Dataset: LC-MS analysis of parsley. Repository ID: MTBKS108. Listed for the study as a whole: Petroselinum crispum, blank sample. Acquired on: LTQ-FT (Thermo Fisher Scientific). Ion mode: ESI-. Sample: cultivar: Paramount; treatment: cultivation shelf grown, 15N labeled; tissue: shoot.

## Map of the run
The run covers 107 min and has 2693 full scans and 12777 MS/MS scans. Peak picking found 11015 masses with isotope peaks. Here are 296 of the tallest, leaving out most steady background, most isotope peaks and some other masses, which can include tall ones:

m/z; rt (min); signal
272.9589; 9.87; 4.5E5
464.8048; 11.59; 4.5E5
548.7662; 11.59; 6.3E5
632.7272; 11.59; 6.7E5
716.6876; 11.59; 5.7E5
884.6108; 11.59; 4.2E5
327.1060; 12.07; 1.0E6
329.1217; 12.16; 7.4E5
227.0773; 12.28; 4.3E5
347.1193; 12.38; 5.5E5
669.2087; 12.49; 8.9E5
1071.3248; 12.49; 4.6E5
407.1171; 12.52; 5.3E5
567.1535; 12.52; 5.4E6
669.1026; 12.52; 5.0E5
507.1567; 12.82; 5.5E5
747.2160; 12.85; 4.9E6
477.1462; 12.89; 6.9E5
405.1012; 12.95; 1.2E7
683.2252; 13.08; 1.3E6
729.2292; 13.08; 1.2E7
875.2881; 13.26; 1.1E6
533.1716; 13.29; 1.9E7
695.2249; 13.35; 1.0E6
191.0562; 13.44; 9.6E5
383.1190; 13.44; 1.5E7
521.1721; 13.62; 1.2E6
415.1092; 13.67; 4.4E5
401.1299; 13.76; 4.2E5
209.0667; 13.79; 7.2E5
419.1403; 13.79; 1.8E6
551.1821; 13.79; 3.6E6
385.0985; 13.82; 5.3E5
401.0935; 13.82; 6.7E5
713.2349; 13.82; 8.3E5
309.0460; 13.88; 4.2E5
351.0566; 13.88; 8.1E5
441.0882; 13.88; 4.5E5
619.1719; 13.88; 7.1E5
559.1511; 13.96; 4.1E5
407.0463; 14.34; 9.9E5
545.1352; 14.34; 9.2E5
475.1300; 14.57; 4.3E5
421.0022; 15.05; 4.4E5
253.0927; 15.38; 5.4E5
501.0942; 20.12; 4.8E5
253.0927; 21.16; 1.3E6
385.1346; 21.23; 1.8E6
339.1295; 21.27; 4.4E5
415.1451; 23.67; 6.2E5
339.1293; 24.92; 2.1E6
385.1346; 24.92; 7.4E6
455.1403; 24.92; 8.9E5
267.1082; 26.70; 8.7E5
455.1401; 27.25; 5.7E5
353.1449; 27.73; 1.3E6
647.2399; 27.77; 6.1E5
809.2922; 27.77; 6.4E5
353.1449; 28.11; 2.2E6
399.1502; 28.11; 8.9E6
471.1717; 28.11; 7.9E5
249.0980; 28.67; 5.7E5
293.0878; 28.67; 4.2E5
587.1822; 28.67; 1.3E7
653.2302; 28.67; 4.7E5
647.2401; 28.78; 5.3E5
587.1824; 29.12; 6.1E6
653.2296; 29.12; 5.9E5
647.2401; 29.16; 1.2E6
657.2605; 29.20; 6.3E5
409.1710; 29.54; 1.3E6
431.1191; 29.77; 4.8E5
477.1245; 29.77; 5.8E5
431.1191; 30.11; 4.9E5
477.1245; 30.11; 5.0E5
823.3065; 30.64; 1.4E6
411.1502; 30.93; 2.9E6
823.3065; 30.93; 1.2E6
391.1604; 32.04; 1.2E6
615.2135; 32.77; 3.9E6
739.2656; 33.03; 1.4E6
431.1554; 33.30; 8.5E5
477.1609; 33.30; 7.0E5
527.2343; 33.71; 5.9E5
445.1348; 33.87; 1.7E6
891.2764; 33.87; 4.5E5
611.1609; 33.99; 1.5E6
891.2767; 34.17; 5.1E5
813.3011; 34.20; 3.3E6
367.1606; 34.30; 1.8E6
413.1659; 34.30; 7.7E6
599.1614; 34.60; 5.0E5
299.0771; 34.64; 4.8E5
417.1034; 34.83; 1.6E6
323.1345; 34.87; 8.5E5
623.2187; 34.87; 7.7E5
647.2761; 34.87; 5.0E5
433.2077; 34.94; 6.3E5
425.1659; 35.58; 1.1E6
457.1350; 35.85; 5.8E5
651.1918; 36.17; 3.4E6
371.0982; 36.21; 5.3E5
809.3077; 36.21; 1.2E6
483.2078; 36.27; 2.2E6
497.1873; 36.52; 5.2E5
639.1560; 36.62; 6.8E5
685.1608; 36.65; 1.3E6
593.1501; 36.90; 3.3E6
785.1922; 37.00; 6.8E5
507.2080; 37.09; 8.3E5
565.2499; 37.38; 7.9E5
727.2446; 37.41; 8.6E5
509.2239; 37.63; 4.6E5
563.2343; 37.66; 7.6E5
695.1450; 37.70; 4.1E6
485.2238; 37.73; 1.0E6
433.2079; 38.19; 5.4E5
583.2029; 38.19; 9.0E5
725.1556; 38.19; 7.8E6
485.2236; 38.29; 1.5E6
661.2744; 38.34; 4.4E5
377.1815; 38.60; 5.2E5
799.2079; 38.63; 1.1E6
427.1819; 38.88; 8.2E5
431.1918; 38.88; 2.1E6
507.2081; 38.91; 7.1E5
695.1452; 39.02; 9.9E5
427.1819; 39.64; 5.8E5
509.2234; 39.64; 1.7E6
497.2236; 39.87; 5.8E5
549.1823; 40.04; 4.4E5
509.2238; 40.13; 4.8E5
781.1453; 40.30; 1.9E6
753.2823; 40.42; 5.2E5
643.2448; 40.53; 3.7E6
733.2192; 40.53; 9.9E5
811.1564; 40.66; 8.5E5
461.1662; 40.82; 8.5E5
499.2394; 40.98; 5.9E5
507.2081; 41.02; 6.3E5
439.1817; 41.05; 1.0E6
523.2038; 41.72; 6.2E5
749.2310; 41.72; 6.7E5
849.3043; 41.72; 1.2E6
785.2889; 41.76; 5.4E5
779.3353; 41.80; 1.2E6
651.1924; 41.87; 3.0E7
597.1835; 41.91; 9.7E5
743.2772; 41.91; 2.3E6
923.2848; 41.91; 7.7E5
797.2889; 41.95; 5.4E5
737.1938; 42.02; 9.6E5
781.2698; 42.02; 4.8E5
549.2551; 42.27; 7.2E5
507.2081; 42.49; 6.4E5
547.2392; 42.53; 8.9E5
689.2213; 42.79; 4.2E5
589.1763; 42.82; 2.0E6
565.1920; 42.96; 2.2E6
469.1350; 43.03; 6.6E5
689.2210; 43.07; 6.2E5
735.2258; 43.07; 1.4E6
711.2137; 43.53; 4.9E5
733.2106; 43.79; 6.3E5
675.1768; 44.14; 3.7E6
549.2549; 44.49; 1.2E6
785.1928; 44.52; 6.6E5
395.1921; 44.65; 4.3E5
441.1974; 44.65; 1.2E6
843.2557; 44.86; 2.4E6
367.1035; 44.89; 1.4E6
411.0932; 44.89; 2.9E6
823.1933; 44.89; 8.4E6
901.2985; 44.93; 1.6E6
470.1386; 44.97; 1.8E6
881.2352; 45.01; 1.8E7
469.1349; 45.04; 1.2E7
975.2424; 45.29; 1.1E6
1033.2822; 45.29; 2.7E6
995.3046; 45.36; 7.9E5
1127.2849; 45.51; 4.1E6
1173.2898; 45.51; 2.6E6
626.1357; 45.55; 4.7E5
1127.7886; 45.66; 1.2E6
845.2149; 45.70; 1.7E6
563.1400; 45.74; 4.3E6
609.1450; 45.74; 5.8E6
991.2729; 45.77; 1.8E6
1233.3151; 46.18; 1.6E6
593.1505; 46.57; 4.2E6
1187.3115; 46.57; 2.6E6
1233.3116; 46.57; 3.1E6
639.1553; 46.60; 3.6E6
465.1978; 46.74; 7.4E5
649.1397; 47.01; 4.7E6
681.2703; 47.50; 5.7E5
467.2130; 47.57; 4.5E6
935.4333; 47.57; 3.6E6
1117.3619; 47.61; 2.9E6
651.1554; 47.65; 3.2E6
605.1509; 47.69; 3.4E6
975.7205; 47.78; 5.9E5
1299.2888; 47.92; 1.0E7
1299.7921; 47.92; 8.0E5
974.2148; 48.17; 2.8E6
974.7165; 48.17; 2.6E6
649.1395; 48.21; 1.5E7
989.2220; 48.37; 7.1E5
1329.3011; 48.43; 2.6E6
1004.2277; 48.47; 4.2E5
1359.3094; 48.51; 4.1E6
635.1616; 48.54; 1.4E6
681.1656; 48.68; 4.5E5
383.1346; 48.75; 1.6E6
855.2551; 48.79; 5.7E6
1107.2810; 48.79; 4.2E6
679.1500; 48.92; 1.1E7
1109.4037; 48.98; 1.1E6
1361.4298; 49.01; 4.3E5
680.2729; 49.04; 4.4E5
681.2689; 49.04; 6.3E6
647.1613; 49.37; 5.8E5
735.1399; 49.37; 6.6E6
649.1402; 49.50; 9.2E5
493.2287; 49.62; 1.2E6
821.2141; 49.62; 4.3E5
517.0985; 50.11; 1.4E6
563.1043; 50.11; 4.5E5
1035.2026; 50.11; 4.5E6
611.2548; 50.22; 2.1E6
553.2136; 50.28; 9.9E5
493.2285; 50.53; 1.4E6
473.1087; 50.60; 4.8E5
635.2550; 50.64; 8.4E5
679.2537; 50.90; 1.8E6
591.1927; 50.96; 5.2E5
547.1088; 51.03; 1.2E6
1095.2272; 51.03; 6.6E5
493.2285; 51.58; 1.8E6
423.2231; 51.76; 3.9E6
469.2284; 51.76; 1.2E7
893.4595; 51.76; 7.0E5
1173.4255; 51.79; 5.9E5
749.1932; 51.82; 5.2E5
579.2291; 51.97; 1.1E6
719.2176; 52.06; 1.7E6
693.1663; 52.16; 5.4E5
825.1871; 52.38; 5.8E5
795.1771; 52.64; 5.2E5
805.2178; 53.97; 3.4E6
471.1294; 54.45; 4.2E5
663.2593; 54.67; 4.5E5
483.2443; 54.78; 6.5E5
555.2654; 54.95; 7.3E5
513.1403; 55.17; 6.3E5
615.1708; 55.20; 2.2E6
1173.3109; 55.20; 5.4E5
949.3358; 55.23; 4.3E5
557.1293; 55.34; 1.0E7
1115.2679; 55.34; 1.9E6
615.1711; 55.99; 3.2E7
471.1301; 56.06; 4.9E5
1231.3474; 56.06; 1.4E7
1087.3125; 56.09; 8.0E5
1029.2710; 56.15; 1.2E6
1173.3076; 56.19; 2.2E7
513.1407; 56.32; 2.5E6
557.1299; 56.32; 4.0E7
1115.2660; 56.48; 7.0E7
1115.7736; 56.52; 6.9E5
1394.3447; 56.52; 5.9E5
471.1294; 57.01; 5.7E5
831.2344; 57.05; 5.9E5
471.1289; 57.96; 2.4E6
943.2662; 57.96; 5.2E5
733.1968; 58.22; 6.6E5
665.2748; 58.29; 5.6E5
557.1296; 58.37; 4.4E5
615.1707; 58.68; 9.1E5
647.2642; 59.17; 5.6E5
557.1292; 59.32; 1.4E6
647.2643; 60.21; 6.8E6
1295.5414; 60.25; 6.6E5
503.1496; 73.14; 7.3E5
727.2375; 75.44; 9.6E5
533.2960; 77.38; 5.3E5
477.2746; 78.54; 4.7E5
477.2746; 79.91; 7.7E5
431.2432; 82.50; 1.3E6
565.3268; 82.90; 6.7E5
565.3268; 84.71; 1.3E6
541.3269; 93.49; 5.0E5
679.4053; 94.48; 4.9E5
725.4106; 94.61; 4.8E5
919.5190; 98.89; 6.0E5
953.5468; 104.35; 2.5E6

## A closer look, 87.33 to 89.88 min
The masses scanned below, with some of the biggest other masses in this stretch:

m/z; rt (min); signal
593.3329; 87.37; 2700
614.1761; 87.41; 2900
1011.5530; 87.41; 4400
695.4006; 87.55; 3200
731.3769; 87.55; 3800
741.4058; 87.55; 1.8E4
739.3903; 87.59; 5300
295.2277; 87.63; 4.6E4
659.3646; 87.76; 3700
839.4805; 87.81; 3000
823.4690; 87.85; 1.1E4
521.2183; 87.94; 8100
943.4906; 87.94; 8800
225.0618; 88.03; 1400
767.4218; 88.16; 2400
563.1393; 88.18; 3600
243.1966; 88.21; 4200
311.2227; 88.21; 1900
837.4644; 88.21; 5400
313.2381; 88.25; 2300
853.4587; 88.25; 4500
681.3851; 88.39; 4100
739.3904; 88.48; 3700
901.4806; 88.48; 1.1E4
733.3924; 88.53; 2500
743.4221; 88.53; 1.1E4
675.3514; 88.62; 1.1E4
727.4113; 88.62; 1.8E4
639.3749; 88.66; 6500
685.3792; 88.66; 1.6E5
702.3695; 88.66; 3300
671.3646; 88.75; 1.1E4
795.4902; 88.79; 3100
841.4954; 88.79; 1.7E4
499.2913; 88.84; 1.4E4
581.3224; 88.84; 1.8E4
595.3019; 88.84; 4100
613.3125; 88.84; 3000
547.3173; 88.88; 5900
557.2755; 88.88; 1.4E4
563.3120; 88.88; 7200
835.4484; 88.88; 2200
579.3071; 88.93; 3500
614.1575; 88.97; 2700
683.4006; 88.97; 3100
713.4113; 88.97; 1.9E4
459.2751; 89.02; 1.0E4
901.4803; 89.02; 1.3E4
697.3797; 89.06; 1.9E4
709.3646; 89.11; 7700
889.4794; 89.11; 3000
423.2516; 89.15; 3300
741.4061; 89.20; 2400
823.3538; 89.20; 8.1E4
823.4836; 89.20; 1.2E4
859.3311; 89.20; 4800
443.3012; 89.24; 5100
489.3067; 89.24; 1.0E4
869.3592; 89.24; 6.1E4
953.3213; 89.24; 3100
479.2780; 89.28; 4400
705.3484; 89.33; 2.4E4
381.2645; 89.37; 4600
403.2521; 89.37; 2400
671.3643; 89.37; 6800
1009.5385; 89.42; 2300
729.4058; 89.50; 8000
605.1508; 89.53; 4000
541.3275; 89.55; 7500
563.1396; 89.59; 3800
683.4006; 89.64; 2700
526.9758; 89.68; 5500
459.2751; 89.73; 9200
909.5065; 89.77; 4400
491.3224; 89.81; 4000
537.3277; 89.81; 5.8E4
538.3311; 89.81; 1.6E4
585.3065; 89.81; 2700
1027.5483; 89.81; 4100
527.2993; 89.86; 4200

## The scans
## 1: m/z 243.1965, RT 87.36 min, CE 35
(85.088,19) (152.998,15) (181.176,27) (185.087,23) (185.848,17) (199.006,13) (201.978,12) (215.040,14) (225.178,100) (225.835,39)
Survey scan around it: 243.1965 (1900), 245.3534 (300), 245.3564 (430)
Ion formula probably C14H27O3-. Some main peaks are unassigned, so the spectrum may be mixed.

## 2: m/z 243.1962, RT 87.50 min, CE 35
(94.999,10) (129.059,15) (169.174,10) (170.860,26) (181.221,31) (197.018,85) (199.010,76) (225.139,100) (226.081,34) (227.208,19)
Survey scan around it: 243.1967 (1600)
Ion formula probably C14H27O3-. Some main peaks are unassigned, so the spectrum may be mixed.

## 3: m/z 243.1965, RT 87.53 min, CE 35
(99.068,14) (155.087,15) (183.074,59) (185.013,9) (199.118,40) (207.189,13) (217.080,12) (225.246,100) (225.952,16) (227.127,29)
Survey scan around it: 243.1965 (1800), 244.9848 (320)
Ion formula probably C14H27O3-. Some main peaks are unassigned, so the spectrum may be mixed.

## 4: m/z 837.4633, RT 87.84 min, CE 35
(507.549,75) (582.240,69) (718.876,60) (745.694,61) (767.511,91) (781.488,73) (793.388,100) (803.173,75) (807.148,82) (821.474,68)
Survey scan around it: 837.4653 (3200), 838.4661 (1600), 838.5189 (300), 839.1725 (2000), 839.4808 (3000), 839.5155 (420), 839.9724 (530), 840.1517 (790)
Ion formula probably C44H69O15-. Some main peaks are unassigned, so the spectrum may be mixed.

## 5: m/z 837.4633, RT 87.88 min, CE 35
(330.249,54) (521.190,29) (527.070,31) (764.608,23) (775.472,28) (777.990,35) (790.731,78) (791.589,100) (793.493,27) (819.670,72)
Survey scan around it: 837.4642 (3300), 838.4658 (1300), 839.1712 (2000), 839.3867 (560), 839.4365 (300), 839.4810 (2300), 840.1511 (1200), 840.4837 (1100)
Ion formula probably C44H69O15-. Some main peaks are unassigned, so the spectrum may be mixed.

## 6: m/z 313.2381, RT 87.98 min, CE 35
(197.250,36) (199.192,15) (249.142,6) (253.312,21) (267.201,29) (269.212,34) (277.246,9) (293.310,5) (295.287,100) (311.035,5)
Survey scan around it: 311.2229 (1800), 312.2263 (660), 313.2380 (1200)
Ion formula probably C18H33O4-. Some main peaks are unassigned, so the spectrum may be mixed.

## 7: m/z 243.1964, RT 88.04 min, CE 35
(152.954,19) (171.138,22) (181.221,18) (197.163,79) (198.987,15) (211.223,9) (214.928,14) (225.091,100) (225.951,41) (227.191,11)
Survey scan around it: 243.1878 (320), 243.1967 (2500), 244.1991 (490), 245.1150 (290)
Ion formula probably C14H27O3-. Some main peaks are unassigned, so the spectrum may be mixed.

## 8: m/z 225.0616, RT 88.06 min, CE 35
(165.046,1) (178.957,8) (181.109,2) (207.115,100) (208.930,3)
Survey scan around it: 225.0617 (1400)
Ion formula probably C7H13O8-. This scan alone may not settle the call. Some main peaks are unassigned, so the spectrum may be mixed.

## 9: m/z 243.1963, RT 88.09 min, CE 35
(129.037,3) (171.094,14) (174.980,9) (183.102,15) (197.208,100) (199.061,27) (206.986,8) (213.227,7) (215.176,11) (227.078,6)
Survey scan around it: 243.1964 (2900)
Ion formula probably C14H27O3-. Some main peaks are unassigned, so the spectrum may be mixed.

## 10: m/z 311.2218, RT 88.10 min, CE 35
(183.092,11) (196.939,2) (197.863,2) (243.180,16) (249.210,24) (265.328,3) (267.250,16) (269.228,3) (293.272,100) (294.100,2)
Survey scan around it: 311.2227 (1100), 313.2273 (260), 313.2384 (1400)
Ion formula probably C18H31O4-. This scan alone may not settle the call. Some main peaks are unassigned, so the spectrum may be mixed.

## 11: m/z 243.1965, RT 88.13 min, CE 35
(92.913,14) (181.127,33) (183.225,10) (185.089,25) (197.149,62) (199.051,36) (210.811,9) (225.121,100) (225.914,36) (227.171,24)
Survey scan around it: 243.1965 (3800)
Ion formula probably C14H27O3-. Some main peaks are unassigned, so the spectrum may be mixed.

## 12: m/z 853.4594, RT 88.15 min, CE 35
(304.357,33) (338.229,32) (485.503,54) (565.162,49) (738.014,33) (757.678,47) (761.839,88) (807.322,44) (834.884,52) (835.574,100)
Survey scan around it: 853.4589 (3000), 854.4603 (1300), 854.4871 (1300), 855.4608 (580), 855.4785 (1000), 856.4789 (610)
Ion formula probably C44H69O16-. Some main peaks are unassigned, so the spectrum may be mixed.

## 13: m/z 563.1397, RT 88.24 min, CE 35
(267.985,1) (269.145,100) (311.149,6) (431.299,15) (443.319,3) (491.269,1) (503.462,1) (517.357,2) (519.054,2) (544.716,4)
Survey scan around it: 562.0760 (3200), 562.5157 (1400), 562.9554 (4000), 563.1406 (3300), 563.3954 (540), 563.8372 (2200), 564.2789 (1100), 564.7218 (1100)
Tentative formulas, best first: C30H29O7P2-, score 0.09. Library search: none. The spectrum may be mixed.

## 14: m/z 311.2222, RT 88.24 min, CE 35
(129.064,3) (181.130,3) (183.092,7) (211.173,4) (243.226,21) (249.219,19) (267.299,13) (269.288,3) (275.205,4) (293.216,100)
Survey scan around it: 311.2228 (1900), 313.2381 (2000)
Ion formula C18H31O4-; adduct and structure open.

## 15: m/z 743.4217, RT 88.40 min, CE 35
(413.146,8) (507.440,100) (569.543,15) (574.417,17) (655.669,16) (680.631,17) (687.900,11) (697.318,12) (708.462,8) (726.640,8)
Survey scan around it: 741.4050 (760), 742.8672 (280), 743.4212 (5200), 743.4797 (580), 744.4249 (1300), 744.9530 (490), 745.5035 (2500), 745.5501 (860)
Tentative formulas, best first: C38H63O14-, score 0.21. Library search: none.

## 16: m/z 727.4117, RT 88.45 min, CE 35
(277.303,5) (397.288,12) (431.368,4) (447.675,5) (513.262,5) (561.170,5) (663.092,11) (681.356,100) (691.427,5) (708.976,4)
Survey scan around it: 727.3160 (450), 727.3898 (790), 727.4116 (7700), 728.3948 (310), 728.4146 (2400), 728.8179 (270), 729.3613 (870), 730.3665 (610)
Tentative formulas, best first: C47H55N2O5-, score 0.16. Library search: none.

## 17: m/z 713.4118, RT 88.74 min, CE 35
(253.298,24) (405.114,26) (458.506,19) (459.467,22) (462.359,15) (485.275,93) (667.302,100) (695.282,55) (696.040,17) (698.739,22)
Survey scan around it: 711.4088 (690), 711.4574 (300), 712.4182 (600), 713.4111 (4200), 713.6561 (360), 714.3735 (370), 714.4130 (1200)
Ion formula probably C37H61O13-. Some main peaks are unassigned, so the spectrum may be mixed.

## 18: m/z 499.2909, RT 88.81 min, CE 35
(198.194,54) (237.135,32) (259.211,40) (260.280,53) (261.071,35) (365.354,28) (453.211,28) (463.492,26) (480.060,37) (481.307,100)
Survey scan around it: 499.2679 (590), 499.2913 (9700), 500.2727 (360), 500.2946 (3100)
Ion formula probably C26H43O9-. Some main peaks are unassigned, so the spectrum may be mixed.

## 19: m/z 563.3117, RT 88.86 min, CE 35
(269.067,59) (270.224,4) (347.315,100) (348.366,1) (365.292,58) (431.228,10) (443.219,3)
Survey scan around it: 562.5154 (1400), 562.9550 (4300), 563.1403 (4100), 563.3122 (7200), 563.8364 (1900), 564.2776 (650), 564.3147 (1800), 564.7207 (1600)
Tentative formulas, best first: C25H47N4O8S-, score 0.50. Top candidate: [M-H]- of C25H48N4O8S. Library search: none. The spectrum may be mixed.

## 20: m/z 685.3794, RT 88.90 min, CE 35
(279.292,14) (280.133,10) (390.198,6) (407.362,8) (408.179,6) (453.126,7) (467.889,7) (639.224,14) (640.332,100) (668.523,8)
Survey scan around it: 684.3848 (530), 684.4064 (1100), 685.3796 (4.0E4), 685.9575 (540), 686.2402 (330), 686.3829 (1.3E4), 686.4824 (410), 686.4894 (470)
Tentative formulas, best first: C29H58N4O12P-, score 0.12. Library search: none.

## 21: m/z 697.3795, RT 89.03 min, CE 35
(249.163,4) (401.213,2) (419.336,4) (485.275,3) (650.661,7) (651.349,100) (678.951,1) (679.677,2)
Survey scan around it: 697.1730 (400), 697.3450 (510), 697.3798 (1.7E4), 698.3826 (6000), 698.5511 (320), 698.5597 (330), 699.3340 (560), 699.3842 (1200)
Tentative formulas, best first: C30H58N4O12P-, score 0.15. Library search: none.

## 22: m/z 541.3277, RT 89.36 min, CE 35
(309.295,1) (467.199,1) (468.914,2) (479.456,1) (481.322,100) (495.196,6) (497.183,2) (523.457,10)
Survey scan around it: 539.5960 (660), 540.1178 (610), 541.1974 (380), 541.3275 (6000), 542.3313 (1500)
Tentative formulas, best first: C23H49N4O8S-, score 0.26. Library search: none.

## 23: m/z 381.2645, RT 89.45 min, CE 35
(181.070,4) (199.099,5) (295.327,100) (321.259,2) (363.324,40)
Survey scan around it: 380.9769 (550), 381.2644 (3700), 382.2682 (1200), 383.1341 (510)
Ion formula probably C22H37O5-. This scan alone may not settle the call. Some main peaks are unassigned, so the spectrum may be mixed.

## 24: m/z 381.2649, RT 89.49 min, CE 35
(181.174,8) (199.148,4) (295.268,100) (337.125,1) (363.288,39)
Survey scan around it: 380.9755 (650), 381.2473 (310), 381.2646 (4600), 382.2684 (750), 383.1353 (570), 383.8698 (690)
Ion formula probably C22H37O5-. Some main peaks are unassigned, so the spectrum may be mixed.

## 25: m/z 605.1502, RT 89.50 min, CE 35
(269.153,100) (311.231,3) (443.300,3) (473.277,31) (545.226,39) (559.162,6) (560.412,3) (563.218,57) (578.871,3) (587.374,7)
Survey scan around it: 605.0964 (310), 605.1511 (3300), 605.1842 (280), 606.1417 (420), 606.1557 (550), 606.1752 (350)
Ion formula probably C28H29O15-. This scan alone may not settle the call. Some main peaks are unassigned, so the spectrum may be mixed.

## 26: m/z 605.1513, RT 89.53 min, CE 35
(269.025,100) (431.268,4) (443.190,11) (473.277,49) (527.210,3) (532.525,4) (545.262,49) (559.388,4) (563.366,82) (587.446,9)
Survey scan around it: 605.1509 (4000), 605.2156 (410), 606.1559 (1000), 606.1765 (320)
Ion formula probably C28H29O15-. This scan alone may not settle the call. Some main peaks are unassigned, so the spectrum may be mixed.

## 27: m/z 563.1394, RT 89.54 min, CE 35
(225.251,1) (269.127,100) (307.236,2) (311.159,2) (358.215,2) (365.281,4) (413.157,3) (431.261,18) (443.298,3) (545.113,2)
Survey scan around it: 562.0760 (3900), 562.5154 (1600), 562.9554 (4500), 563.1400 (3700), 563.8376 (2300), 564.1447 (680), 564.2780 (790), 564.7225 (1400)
Ion formula C26H27O14-; adduct and structure open. This scan alone may not settle the call. The spectrum may be mixed.

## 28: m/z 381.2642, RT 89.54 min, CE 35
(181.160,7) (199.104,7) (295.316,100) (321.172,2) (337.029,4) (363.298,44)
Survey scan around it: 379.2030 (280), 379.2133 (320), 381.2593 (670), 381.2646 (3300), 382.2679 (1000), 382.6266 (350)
Ion formula probably C22H37O5-. Some main peaks are unassigned, so the spectrum may be mixed.

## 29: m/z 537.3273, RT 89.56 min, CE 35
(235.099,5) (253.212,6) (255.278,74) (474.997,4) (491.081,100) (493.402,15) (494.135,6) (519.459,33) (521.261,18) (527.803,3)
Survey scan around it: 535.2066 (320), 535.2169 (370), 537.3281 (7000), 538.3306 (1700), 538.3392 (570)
Ion formula probably C26H49O11-. This scan alone may not settle the call. Some main peaks are unassigned, so the spectrum may be mixed.

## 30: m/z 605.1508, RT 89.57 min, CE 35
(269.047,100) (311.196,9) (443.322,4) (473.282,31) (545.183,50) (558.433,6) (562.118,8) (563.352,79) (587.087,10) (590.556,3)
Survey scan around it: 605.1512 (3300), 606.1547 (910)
Ion formula probably C28H29O15-. Some main peaks are unassigned, so the spectrum may be mixed.

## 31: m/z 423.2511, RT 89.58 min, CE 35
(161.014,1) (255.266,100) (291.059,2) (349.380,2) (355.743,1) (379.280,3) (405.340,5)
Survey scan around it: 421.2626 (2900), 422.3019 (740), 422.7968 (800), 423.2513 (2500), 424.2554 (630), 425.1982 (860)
Ion formula probably C20H40O7P-. Some main peaks are unassigned, so the spectrum may be mixed.

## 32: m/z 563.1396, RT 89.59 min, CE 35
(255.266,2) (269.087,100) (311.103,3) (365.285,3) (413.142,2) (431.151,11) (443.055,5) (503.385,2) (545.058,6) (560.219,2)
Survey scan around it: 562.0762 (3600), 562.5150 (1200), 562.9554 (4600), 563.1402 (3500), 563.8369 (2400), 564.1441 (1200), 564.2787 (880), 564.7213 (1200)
Ion C26H27O14-, likely [M-H]- of C26H28O14; structure open. This scan alone may not settle the call. Estimated probability 0.80. The spectrum may be mixed.
Peak formulas, by exact mass: 269.087 C9H17O9-
Ranked candidates for C26H28O14 [M-H]-: 0.07 Apiin, O=c1cc(-c2ccc(O)cc2)oc2cc(OC3OC(CO)C(O)C(O)C3OC3OCC(O)(CO)C3O)cc(O)c12; 0.05 Ambocin, O=c1c(-c2ccc(O)cc2)coc2cc(OC3OC(COC4OCC(O)(CO)C4O)C(O)C(O)C3O)cc(O)c12; 0.04 lucidin 3-O-beta-primveroside, O=C1c2ccccc2C(=O)c2c1cc(OC1OC(COC3OCC(O)C(O)C3O)C(O)C(O)C1O)c(CO)c2O; 0.84 none of these

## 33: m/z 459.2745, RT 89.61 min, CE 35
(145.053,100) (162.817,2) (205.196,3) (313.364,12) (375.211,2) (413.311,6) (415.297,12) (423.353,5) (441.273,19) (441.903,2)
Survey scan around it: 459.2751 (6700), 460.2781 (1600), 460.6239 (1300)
Ion formula probably C27H39O6-. Some main peaks are unassigned, so the spectrum may be mixed.

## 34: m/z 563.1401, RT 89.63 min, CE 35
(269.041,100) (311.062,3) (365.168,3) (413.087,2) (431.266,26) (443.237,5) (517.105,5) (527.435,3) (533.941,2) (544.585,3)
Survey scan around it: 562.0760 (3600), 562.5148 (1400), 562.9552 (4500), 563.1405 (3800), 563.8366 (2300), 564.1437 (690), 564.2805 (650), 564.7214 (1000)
Ion C26H27O14-, likely [M-H]- of C26H28O14; structure open. The spectrum may be mixed.

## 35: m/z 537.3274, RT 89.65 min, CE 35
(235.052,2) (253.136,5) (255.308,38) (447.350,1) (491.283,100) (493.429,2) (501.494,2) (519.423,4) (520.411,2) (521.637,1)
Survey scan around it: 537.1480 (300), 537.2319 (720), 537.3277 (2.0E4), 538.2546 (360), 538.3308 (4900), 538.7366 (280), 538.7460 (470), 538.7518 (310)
Ion formula probably C26H49O11-. This scan alone may not settle the call.

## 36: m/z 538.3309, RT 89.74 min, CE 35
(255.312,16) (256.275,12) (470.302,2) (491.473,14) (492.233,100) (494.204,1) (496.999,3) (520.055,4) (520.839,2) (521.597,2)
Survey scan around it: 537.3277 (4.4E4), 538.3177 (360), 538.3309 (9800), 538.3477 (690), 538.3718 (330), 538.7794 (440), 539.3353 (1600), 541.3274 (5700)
Ion formula probably C26H49O11-. The selected precursor is its M+1 isotope peak.

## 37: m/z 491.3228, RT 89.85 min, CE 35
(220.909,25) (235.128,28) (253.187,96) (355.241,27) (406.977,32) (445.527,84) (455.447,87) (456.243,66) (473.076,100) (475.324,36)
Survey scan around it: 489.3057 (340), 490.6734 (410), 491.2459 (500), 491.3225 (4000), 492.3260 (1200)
This mass peaks at the same time as that of scan 29, and the two masses fit one molecule, C25H48O9, as [M+HCOO]- there and [M-H]- here. That would make the ion C25H47O9-.

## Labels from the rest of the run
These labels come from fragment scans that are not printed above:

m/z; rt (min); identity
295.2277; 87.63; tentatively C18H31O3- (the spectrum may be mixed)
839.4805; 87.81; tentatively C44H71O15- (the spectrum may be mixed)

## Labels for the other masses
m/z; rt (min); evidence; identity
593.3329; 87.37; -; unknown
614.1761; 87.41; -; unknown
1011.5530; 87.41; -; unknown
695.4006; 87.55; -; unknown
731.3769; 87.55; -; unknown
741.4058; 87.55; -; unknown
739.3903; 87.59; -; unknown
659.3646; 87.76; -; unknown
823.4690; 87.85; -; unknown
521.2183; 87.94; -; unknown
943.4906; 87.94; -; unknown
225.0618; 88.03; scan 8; tentatively C7H13O8- (the spectrum may be mixed)
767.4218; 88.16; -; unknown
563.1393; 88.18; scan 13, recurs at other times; unknown (perhaps background, or a peak's tail)
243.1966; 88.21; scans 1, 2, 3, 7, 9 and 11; tentatively C14H27O3- (the spectrum may be mixed)
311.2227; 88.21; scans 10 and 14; tentatively C18H31O4- (the spectrum may be mixed)
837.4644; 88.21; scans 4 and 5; tentatively C44H69O15- (the spectrum may be mixed)
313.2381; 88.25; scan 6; tentatively C18H33O4- (the spectrum may be mixed)
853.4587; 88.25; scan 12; tentatively C44H69O16- (the spectrum may be mixed)
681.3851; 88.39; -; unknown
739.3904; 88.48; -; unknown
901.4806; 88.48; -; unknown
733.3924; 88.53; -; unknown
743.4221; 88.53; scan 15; unknown
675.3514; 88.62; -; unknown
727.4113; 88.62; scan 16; unknown
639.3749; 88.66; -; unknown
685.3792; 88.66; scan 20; unknown
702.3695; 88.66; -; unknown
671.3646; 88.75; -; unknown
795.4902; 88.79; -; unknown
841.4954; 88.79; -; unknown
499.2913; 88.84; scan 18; tentatively C26H43O9- (the spectrum may be mixed)
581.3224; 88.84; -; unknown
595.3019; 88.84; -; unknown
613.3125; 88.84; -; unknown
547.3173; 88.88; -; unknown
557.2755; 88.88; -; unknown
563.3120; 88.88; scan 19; unknown
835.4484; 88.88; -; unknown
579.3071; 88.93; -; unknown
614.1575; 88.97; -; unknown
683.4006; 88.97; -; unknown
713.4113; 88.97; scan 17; tentatively C37H61O13- (the spectrum may be mixed)
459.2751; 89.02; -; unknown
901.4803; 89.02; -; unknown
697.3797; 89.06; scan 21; unknown
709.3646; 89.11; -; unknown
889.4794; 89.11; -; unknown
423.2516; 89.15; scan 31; tentatively C20H40O7P- (the spectrum may be mixed)
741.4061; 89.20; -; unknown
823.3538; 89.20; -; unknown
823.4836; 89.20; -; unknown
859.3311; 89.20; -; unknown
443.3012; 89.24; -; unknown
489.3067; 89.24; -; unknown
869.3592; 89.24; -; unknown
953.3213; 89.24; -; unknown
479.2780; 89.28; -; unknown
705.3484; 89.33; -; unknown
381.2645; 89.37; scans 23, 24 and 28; tentatively C22H37O5- (the spectrum may be mixed)
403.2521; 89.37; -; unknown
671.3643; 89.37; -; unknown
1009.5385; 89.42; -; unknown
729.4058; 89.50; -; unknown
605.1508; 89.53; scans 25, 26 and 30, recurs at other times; tentatively C28H29O15- (the spectrum may be mixed) (perhaps background, or a peak's tail)
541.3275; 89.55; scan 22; unknown
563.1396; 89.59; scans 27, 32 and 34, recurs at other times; probably C26H28O14 [M-H]- (the spectrum may be mixed) (perhaps background, or a peak's tail)
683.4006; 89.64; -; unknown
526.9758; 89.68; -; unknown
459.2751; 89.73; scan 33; tentatively C27H39O6- (the spectrum may be mixed)
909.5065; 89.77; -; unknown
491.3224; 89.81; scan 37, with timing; probably [M-H]- of the molecule that gives 537.3277 (tentatively C25H48O9)
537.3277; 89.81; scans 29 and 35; tentatively C26H49O11- (the spectrum may be mixed), which with 491.3224 and 527.2993 fits [M+HCOO]- of C25H48O9
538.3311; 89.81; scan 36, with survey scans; probably an isotope peak of 537.3277
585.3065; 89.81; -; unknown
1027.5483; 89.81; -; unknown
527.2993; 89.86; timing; probably [M+Cl]- of the molecule that gives 537.3277 (tentatively C25H48O9)

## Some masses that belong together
- At 89.81 min, 3 masses probably come from one molecule, C25H48O9: 537.3277 [M+HCOO]-, 491.3224 [M-H]- and 527.2993 [M+Cl]-.